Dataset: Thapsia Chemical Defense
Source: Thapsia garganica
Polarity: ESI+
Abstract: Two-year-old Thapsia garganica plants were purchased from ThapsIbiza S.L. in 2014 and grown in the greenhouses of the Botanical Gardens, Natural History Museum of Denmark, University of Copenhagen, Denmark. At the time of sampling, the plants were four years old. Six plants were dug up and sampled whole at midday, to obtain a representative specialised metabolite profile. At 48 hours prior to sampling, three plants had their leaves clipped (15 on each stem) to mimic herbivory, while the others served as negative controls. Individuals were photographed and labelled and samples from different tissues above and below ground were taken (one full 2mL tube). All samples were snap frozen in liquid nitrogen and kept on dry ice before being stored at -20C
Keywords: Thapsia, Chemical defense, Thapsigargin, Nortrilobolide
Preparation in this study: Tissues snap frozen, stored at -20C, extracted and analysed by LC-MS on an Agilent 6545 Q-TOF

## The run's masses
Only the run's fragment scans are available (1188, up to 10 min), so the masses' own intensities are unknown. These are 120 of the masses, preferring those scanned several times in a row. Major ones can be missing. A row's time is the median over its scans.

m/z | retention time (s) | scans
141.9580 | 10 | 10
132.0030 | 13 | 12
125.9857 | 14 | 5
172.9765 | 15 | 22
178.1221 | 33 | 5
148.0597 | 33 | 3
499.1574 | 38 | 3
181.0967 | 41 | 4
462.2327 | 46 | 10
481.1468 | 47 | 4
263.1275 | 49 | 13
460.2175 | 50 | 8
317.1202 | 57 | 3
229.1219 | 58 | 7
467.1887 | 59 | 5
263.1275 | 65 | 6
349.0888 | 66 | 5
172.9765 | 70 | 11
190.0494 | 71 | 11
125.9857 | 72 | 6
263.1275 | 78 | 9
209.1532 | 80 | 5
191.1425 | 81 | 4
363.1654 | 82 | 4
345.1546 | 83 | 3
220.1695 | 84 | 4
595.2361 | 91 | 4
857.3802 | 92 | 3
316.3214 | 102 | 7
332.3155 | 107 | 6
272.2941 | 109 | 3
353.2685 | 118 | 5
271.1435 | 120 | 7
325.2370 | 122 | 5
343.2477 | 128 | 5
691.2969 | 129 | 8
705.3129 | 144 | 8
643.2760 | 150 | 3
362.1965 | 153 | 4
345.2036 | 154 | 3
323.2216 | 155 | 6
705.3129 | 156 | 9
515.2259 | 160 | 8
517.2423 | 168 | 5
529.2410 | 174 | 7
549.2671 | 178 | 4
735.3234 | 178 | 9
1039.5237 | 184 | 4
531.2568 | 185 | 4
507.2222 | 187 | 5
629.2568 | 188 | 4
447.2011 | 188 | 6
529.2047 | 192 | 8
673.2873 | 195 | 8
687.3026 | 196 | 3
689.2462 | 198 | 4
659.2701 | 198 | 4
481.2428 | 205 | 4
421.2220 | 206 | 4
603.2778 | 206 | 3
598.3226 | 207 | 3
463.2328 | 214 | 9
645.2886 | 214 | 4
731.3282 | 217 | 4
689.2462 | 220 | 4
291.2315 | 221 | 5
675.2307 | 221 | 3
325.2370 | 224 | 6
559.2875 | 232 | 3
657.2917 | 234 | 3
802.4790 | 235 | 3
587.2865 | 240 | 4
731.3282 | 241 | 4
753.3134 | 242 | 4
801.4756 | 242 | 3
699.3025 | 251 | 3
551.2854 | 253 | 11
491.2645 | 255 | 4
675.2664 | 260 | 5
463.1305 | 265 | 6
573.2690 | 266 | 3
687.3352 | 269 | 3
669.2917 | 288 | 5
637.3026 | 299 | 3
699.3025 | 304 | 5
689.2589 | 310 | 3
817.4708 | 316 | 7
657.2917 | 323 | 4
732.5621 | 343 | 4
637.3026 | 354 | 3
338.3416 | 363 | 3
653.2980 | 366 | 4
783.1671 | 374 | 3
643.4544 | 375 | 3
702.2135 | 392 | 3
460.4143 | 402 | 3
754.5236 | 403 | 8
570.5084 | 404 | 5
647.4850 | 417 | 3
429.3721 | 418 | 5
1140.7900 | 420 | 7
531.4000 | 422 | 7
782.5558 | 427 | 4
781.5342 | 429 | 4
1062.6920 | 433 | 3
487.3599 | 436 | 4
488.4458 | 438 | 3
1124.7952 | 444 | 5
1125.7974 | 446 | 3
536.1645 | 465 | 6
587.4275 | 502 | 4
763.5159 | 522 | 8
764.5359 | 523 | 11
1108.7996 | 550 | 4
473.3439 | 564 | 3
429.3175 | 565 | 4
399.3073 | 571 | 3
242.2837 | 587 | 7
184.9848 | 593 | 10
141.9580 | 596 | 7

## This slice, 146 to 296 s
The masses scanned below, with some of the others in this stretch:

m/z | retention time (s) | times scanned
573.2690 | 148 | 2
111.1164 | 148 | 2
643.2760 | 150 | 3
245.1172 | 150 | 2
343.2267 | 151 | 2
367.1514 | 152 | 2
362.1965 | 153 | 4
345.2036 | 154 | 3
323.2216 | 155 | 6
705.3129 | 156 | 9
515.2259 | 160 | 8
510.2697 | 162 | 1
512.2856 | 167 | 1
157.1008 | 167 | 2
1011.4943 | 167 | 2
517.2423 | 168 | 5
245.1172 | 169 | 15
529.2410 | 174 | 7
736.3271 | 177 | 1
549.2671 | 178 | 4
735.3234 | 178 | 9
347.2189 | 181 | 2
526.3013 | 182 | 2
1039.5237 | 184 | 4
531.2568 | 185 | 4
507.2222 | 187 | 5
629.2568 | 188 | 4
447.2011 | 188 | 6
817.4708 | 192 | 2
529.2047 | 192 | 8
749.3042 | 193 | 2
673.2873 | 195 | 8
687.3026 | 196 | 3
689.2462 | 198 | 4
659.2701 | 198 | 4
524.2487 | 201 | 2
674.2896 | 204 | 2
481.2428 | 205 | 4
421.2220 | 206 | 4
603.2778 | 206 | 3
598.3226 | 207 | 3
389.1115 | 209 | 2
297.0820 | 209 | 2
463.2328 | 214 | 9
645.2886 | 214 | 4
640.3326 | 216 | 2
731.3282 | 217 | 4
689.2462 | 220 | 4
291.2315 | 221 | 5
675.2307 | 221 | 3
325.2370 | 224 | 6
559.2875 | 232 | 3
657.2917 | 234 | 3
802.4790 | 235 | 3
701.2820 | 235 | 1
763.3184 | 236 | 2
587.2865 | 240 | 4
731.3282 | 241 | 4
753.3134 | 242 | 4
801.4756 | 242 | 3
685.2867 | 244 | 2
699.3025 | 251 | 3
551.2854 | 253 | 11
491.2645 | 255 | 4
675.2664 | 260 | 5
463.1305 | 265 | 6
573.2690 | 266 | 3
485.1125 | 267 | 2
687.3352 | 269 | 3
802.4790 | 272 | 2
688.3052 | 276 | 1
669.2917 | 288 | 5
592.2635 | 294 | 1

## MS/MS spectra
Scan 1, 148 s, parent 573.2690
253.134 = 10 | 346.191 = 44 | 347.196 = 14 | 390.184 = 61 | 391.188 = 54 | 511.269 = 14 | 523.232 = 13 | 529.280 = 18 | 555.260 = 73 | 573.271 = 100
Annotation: Likely formula C32H36N4O6 ([M+H]+, ion C32H37N4O6+). Confidence 0.73.
Peak assignments: 253.134: C16H17N2O+; 346.191: C22H24N3O+; 390.184: C28H24NO+; 511.269: C31H35N4O3+; 523.232: C31H31N4O4+; 529.280: C31H37N4O4+; 555.260: C32H35N4O5+; 573.271: precursor

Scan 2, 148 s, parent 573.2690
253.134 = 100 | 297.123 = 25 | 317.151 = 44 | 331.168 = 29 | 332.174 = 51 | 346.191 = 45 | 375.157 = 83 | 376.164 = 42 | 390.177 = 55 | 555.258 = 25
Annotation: Likely formula C32H36N4O6 ([M+H]+, ion C32H37N4O6+). A better scan would help confirm this. Confidence 0.72.
Peak assignments: 253.134: C16H17N2O+; 297.123: C17H17N2O3+; 317.151: C22H21O2+; 331.168: C23H23O2+; 332.174: C21H22N3O+; 346.191: C22H24N3O+; 376.164: C22H22N3O3+; 555.258: C32H35N4O5+

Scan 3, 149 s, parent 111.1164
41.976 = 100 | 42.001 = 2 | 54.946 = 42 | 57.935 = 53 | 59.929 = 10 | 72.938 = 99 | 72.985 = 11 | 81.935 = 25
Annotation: Best ion formula, uncertain: C8H15+. A better scan would help confirm this. Much of the strong signal is not assigned to this ion.

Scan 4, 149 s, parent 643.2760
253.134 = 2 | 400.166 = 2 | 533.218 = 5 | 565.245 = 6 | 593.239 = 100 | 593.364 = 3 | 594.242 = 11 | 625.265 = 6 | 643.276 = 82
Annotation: Likely formula C35H38N4O8 ([M+H]+, ion C35H39N4O8+). Confidence 0.96. Likely class: Tetrapyrroles and derivatives.
Peak assignments: 565.245: C33H33N4O5+; 593.239: C34H33N4O6+; 625.265: C35H37N4O7+; 643.276: precursor

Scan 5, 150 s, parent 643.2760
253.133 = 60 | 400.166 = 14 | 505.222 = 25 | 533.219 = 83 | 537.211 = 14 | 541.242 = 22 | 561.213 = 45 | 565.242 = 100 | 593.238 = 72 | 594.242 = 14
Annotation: Likely formula C35H38N4O8 ([M+H]+, ion C35H39N4O8+). Confidence 0.95. Likely class: Tetrapyrroles and derivatives.
Peak assignments: 253.133: C16H17N2O+; 537.211: C31H29N4O5+; 541.242: C31H33N4O5+; 561.213: C33H29N4O5+; 565.242: C33H33N4O5+; 593.238: C34H33N4O6+

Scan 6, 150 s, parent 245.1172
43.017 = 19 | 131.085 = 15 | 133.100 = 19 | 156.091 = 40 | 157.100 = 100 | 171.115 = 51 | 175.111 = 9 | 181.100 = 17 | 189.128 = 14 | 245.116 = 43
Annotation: Likely formula C15H16O3 ([M+H]+, ion C15H17O3+). Confidence 0.77.
Peak assignments: 43.017: C2H3O+; 131.085: C10H11+; 133.100: C10H13+; 157.100: C12H13+; 171.115: C13H15+; 175.111: C12H15O+; 181.100: C14H13+; 189.128: C13H17O+; 245.116: precursor

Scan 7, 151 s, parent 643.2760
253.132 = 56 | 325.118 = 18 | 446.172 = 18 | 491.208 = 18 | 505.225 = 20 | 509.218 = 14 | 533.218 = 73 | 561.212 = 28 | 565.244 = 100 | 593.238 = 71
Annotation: Likely formula C35H38N4O8 ([M+H]+, ion C35H39N4O8+). Confidence 0.93. Likely class: Tetrapyrroles and derivatives.
Peak assignments: 253.132: C16H17N2O+; 325.118: C18H17N2O4+; 561.212: C33H29N4O5+; 565.244: C33H33N4O5+; 593.238: C34H33N4O6+

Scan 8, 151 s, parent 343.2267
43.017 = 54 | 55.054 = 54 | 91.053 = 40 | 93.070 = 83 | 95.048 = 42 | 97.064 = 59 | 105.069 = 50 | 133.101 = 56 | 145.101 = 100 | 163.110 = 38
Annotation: Ion formula C22H31O3+; adduct and structure open. Confidence 1.00.
Peak assignments: 43.017: C2H3O+; 55.054: C4H7+; 91.053: C7H7+; 93.070: C7H9+; 95.048: C6H7O+; 97.064: C6H9O+; 105.069: C8H9+; 133.101: C10H13+; 145.101: C11H13+; 163.110: C11H15O+

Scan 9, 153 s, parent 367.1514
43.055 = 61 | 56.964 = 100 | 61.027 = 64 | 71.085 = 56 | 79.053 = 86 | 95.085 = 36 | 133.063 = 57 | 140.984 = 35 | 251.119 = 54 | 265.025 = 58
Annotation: Best ion formula, uncertain: C20H24NaO5+. Confidence 0.59.
Peak assignments: 43.055: C3H7+; 61.027: C2H5O2+; 71.085: C5H11+; 95.085: C7H11+; 133.063: C7H10NaO+

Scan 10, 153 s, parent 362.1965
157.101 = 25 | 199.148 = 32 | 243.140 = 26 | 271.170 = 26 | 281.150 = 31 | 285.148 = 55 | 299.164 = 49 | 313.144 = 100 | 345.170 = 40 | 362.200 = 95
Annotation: Reads as calcium adduct ion (CaC16H34O6+). Confidence 0.81.

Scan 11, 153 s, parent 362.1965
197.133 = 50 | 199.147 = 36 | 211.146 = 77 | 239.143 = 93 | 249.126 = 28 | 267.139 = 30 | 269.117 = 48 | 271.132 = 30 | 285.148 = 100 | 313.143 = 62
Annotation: Reads as calcium adduct ion (CaC16H34O6+). Confidence 0.77.

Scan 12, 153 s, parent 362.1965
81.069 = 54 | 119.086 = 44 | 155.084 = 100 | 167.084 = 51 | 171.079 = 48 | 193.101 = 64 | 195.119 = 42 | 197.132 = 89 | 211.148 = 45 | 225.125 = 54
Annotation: Likely formula C20H27NO5 ([M+H]+, ion C20H28NO5+). Confidence 0.71.
Peak assignments: 81.069: C6H9+; 119.086: C9H11+; 171.079: C12H11O+; 193.101: C15H13+; 197.132: C15H17+; 211.148: C16H19+; 225.125: C16H17O+
Candidates for C20H24O5 [M+NH4]+, with the chance of each: CC(=O)CC(O)CC(=O)C1OC(=O)C(C)CC=CCc2ccccc21, p=0.14; something else, p=0.86

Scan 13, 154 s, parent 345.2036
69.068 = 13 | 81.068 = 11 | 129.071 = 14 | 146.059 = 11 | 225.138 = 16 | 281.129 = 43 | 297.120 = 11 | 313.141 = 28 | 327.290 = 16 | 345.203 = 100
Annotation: Best ion formula, uncertain: C19H30NaO4+. This ion alone may not settle the call.

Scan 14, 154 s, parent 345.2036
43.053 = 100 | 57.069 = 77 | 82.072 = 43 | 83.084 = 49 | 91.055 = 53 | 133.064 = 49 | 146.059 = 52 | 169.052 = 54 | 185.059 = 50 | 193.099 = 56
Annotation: Small ions: 91.055 C7H7+, 57.069 C4H9+, 43.053 C3H7+. Possible markers: 91.055 (benzyl or tropylium).

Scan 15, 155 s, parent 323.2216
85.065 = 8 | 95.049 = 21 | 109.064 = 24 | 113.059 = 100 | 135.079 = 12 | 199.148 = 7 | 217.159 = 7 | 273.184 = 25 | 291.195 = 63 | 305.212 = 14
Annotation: Ion formula C19H31O4+; adduct and structure open. Confidence 0.96.
Peak assignments: 85.065: C5H9O+; 95.049: C6H7O+; 109.064: C7H9O+; 113.059: C6H9O2+; 135.079: C9H11O+; 217.159: C15H21O+; 273.184: C18H25O2+; 291.195: C18H27O3+; 305.212: C19H29O3+

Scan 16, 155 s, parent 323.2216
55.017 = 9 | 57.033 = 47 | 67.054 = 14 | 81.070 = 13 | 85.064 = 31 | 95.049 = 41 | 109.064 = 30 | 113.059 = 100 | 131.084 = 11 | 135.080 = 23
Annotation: Tentatively the lipid FA 18:4;O2 methyl ester (C19H30O4, [M+H]+). Confidence 0.52.
Peak assignments: 55.017: C3H3O+; 57.033: C3H5O+; 67.054: C5H7+; 81.070: C6H9+; 85.064: C5H9O+; 95.049: C6H7O+; 109.064: C7H9O+; 113.059: C6H9O2+; 135.080: C9H11O+

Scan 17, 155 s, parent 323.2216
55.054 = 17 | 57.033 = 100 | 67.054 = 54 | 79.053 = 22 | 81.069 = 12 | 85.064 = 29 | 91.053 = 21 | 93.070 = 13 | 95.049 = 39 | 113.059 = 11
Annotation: Likely formula C19H30O4 ([M+H]+, ion C19H31O4+). Confidence 0.86.
Peak assignments: 55.054: C4H7+; 57.033: C3H5O+; 67.054: C5H7+; 79.053: C6H7+; 81.069: C6H9+; 85.064: C5H9O+; 91.053: C7H7+; 93.070: C7H9+; 95.049: C6H7O+; 113.059: C6H9O2+

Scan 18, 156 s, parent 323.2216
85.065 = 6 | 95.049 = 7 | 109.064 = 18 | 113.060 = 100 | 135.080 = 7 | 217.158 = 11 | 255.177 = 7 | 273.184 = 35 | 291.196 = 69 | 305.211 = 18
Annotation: Ion formula C19H31O4+; adduct and structure open. Confidence 0.96.
Peak assignments: 85.065: C5H9O+; 95.049: C6H7O+; 109.064: C7H9O+; 113.060: C6H9O2+; 135.080: C9H11O+; 217.158: C15H21O+; 273.184: C18H25O2+; 291.196: C18H27O3+; 305.211: C19H29O3+

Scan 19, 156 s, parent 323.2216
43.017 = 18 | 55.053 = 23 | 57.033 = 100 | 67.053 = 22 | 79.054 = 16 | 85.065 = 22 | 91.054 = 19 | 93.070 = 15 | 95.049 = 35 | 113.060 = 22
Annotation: Likely formula C19H30O4 ([M+H]+, ion C19H31O4+). Confidence 0.86.
Peak assignments: 43.017: C2H3O+; 55.053: C4H7+; 57.033: C3H5O+; 67.053: C5H7+; 79.054: C6H7+; 85.065: C5H9O+; 91.054: C7H7+; 93.070: C7H9+; 95.049: C6H7O+; 113.060: C6H9O2+

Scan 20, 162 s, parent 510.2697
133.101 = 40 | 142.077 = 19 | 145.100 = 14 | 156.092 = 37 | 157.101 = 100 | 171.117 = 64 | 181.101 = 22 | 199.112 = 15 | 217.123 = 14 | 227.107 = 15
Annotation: Likely formula C26H36O9 ([M+NH4]+, ion C26H40NO9+). Confidence 0.98.
Peak assignments: 133.101: C10H13+; 142.077: C11H10+•; 145.100: C11H13+; 156.092: C12H12+•; 157.101: C12H13+; 171.117: C13H15+; 181.101: C14H13+; 199.112: C14H15O+; 217.123: C14H17O2+; 227.107: C15H15O2+

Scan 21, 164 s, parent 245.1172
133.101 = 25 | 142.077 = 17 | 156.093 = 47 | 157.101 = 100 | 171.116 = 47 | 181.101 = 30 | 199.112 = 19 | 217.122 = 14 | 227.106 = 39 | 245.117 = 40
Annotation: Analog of 3-hydroxy-3,5a,9-trimethyl-3a,4,5,9b-tetrahydrobenzo[g][1]benzofuran-2,8-dione (CC1=C2C3OC(=O)C(C)(O)C3CCC2(C)C=CC1=O); mass difference -18.0106, -H2O. 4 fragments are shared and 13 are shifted. Ion formula C15H17O3+. Treat the relationship as a lead only.
Peak assignments: 142.077: C11H10+•; 156.093: C12H12+•; 157.101: C12H13+; 171.116: C13H15+; 181.101: C14H13+; 199.112: C14H15O+; 217.122: C14H17O2+; 227.106: C15H15O2+; 245.117: precursor

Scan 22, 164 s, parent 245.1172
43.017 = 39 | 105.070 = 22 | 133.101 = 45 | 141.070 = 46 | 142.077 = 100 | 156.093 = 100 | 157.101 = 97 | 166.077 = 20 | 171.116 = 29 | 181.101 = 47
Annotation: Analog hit: Pterosin A | Cc1cc2c(c(C)c1CCO)C(=O)C(C)(CO)C2 | [M+H]+ | delta -4.0313 | -H4. 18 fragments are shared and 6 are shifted. So [M+H]+ of C15H16O3. Treat the relationship as a lead only.
Peak assignments: 105.070: C8H9+; 133.101: C10H13+; 141.070: C11H9+; 142.077: C11H10+•; 156.093: C12H12+•; 157.101: C12H13+; 166.077: C13H10+•; 171.116: C13H15+; 181.101: C14H13+

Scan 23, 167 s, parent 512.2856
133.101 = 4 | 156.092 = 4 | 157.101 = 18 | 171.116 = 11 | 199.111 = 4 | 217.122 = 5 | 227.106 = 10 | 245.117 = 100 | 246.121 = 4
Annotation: Likely formula C26H38O9 ([M+NH4]+, ion C26H42NO9+). Confidence 0.97. Likely class: Prenol lipids.
Peak assignments: 157.101: C12H13+; 171.116: C13H15+; 217.122: C14H17O2+; 227.106: C15H15O2+; 245.117: C15H17O3+

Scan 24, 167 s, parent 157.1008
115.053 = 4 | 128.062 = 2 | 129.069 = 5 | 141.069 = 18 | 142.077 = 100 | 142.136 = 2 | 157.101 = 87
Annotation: Ion formula C12H13+; adduct and structure open. Confidence 1.00.
Peak assignments: 115.053: C9H7+; 129.069: C10H9+; 141.069: C11H9+; 142.077: C11H10+•; 157.101: precursor

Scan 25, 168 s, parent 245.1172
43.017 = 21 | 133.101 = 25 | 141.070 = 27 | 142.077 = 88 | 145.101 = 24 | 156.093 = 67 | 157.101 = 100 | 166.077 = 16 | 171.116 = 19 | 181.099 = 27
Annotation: Ion formula C15H17O3+; adduct and structure open. Confidence 1.00.
Peak assignments: 43.017: C2H3O+; 133.101: C10H13+; 141.070: C11H9+; 142.077: C11H10+•; 145.101: C11H13+; 156.093: C12H12+•; 157.101: C12H13+; 166.077: C13H10+•; 171.116: C13H15+

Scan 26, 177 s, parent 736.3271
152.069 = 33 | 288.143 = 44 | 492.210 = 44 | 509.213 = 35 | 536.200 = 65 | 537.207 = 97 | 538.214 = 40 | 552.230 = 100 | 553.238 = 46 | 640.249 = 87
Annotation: Tentative formulas, best first: C47H46NO7+ 0.11.

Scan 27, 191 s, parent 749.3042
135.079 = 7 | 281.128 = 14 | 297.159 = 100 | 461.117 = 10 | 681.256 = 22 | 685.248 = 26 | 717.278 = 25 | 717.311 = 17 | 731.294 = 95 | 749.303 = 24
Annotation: Best ion formula, uncertain: C38H45N4O12+. Confidence 0.54.
Peak assignments: 281.128: C17H17N2O2+; 297.159: C18H21N2O2+; 681.256: C37H37N4O9+; 685.248: C36H37N4O10+; 717.278: C37H41N4O11+; 731.294: C38H43N4O11+; 749.303: precursor
Candidates for C38H44N4O12 [M+H]+, with the chance of each: COC(=O)CCc1c(C)c2cc3[nH]c(cc4nc(cc5nc(cc1[nH]2)C(O)(CCC(=O)OC)C5(C)O)C(=O)C4(C)CC(=O)OC)C(=O)C3(C)CC(=O)OC, p=0.20; COC(=O)CCC1=C(C)C2=NC1C=C1N=C(C=C3NC(=CC4=NC(=C2)C(=O)C4(C)CC(=O)OC)C(=O)C3(C)CC(=O)OC)C(C)(O)C1(O)CCC(=O)OC, p=0.07; something else, p=0.73

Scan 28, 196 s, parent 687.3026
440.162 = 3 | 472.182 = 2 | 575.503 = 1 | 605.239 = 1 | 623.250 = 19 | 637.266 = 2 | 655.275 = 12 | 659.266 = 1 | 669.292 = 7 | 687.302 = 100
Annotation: Likely formula C37H42N4O9 ([M+H]+, ion C37H43N4O9+). Confidence 0.93. Likely class: Tetrapyrroles and derivatives.
Peak assignments: 605.239: C35H33N4O6+; 623.250: C35H35N4O7+; 637.266: C36H37N4O7+; 655.275: C36H39N4O8+; 659.266: C35H39N4O9+; 669.292: C37H41N4O8+; 687.302: precursor

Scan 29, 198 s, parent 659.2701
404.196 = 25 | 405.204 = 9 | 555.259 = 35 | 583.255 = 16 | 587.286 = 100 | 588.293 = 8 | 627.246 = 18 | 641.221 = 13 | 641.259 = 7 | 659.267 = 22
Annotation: Likely formula C35H38N4O9 ([M+H]+, ion C35H39N4O9+). Confidence 0.82. Likely class: Tetrapyrroles and derivatives.
Peak assignments: 404.196: C24H26N3O3+; 583.255: C33H35N4O6+; 587.286: C33H39N4O6+; 627.246: C34H35N4O8+; 641.259: C35H37N4O8+; 659.267: precursor
Candidates for C35H38N4O9 [M+H]+, with the chance of each: COC(=O)C1C(=O)c2c([nH]c(Cc3[nH]c(C=O)c(C)c3CCO)c2C)C1=C1N=C(C=C2NC(=O)C(C3CO3)=C2C)C(C)C1CCC(=O)O (in silico), p=0.07; CCC1=C(C)C(=CC2=NC(=C3CC(=O)c4c3[nH]c(Cc3[nH]c(C=O)c(C)c3CCOC(=O)C(=O)O)c4C)C(CCC(=O)O)C2C)NC1=O (in silico), p=0.03; something else, p=0.90

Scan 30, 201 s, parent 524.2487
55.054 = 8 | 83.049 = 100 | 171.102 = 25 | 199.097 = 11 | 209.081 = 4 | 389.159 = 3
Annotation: Likely formula C26H34O10 ([M+NH4]+, ion C26H38NO10+). Confidence 1.00. Likely class: Benzodioxoles.
Peak assignments: 55.054: C4H7+; 83.049: C5H7O+; 171.102: C9H15O3+; 199.097: C10H15O4+; 209.081: C11H13O4+
Candidates for C26H34O10 [M+NH4]+, with the chance of each: Neohelmanthicin A, CC=C(C)C(=O)OC(c1cc(OC)c2c(c1)OCO2)C(C)OC(=O)C(C)(O)C(C)OC(=O)C(C)=CC, p=0.42; something else, p=0.58

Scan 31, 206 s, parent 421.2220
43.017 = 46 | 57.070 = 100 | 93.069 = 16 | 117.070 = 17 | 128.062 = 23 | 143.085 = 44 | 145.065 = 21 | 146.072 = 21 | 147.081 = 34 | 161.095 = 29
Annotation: Ion formula C23H33O7+; adduct and structure open. May be an in-source fragment. Confidence 0.94.
Peak assignments: 43.017: C2H3O+; 57.070: C4H9+; 93.069: C7H9+; 117.070: C9H9+; 128.062: C10H8+•; 143.085: C11H11+; 145.065: C10H9O+; 146.072: C10H10O+•; 147.081: C10H11O+; 161.095: C11H13O+

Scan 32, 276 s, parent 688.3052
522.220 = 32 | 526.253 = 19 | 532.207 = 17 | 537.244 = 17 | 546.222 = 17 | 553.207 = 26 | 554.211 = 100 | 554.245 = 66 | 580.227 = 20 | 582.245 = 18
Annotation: Likely formula C37H42N4O9 ([M+H]+, ion C37H43N4O9+). What was isolated is the M+1 isotope of that ion. Confidence 0.71.

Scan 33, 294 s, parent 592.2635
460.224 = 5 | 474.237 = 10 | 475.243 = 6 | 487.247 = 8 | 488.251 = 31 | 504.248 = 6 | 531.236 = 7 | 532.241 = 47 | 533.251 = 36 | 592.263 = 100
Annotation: Mass differences fit C2H4O2 to 532.241.

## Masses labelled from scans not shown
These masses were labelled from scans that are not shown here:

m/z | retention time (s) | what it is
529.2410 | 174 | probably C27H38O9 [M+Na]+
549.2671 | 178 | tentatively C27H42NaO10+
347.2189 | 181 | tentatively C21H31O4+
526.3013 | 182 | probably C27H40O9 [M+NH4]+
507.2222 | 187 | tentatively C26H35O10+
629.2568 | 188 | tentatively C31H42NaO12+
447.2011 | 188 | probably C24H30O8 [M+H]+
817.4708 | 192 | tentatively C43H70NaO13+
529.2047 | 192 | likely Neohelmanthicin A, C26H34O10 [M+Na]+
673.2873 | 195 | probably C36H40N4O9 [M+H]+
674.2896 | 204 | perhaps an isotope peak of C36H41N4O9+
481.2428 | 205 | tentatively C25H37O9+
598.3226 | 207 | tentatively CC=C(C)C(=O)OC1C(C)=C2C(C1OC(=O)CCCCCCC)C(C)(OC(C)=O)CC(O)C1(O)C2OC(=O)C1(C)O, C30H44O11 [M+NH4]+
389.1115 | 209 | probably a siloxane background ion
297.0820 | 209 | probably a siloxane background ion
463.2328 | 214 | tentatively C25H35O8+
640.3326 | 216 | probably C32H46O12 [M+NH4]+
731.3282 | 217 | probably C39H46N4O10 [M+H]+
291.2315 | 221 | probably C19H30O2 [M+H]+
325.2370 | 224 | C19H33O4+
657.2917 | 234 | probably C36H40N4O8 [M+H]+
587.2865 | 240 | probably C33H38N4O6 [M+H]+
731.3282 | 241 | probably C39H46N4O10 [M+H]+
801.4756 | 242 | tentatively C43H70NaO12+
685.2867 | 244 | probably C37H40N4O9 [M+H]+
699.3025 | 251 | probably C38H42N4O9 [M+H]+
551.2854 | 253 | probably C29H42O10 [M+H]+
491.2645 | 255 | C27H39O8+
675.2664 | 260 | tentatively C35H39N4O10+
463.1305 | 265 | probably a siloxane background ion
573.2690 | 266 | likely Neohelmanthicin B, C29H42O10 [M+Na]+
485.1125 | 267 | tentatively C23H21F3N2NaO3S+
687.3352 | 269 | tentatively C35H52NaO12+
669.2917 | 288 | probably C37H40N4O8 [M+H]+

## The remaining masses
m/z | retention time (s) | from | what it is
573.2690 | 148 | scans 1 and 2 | probably C32H36N4O6 [M+H]+
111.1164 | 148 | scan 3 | tentatively C8H15+ (the spectrum may be mixed)
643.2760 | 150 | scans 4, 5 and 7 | probably C35H38N4O8 [M+H]+
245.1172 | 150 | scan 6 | probably C15H16O3 [M+H]+
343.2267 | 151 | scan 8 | C22H31O3+
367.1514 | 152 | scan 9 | tentatively C20H24NaO5+
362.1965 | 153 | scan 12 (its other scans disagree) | probably C20H27NO5 [M+H]+
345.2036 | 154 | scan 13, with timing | probably [M+Na]+ of the molecule that gives 323.2216 (tentatively FA 18:4;O2 methyl ester)
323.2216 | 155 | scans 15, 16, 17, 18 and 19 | tentatively FA 18:4;O2 methyl ester, C19H30O4 [M+H]+
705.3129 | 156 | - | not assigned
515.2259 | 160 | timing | probably [M+Na]+ of the molecule that gives 510.2697 (C26H36O9)
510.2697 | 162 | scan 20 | probably C26H36O9 [M+NH4]+
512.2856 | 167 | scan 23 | probably C26H38O9 [M+NH4]+
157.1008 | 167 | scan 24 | C12H13+
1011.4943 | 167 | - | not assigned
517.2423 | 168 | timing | probably [M+Na]+ of the molecule that gives 512.2856 (C26H38O9)
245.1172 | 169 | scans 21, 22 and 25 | probably C15H16O3 [M+H]+
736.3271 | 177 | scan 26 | not assigned
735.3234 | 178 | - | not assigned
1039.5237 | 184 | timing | probably [2M+Na]+ of the molecule that gives 526.3013 (C27H40O9)
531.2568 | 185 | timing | probably [M+Na]+ of the molecule that gives 526.3013 (C27H40O9)
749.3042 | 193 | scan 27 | tentatively C38H45N4O12+
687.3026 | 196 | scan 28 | probably C37H42N4O9 [M+H]+
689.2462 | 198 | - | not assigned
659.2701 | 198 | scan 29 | probably C35H38N4O9 [M+H]+
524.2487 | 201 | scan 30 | probably C26H34O10 [M+NH4]+
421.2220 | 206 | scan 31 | C23H33O7+
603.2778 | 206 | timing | probably [M+Na]+ of the molecule that gives 598.3226 (C30H44O11)
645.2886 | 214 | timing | probably [M+Na]+ of the molecule that gives 640.3326 (C32H46O12)
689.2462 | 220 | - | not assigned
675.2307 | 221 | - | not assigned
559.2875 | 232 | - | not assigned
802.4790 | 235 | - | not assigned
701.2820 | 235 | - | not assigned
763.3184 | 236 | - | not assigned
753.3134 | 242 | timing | probably [M+Na]+ of the molecule that gives 731.3282 (C39H46N4O10)
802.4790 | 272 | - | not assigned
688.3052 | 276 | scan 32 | perhaps an isotope peak of C37H43N4O9+
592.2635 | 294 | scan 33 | not assigned

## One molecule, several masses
- At 155 s, 2 masses probably come from one molecule, tentatively FA 18:4;O2 methyl ester (C19H30O4): 323.2216 [M+H]+ and 345.2036 [M+Na]+.
- At 162 s, 2 masses probably come from one molecule, C26H36O9: 510.2697 [M+NH4]+ and 515.2259 [M+Na]+.
- At 167 s, 2 masses probably come from one molecule, C26H38O9: 512.2856 [M+NH4]+ and 517.2423 [M+Na]+.
- At 182 s, 3 masses probably come from one molecule, C27H40O9: 526.3013 [M+NH4]+, 531.2568 [M+Na]+ and 1039.5237 [2M+Na]+.
- At 207 s, 2 masses probably come from one molecule, tentatively CC=C(C)C(=O)OC1C(C)=C2C(C1OC(=O)CCCCCCC)C(C)(OC(C)=O)CC(O)C1(O)C2OC(=O)C1(C)O (C30H44O11): 598.3226 [M+NH4]+ and 603.2778 [M+Na]+.
- At 216 s, 2 masses probably come from one molecule, C32H46O12: 640.3326 [M+NH4]+ and 645.2886 [M+Na]+.
- At 241 s, 2 masses probably come from one molecule, C39H46N4O10: 731.3282 [M+H]+ and 753.3134 [M+Na]+.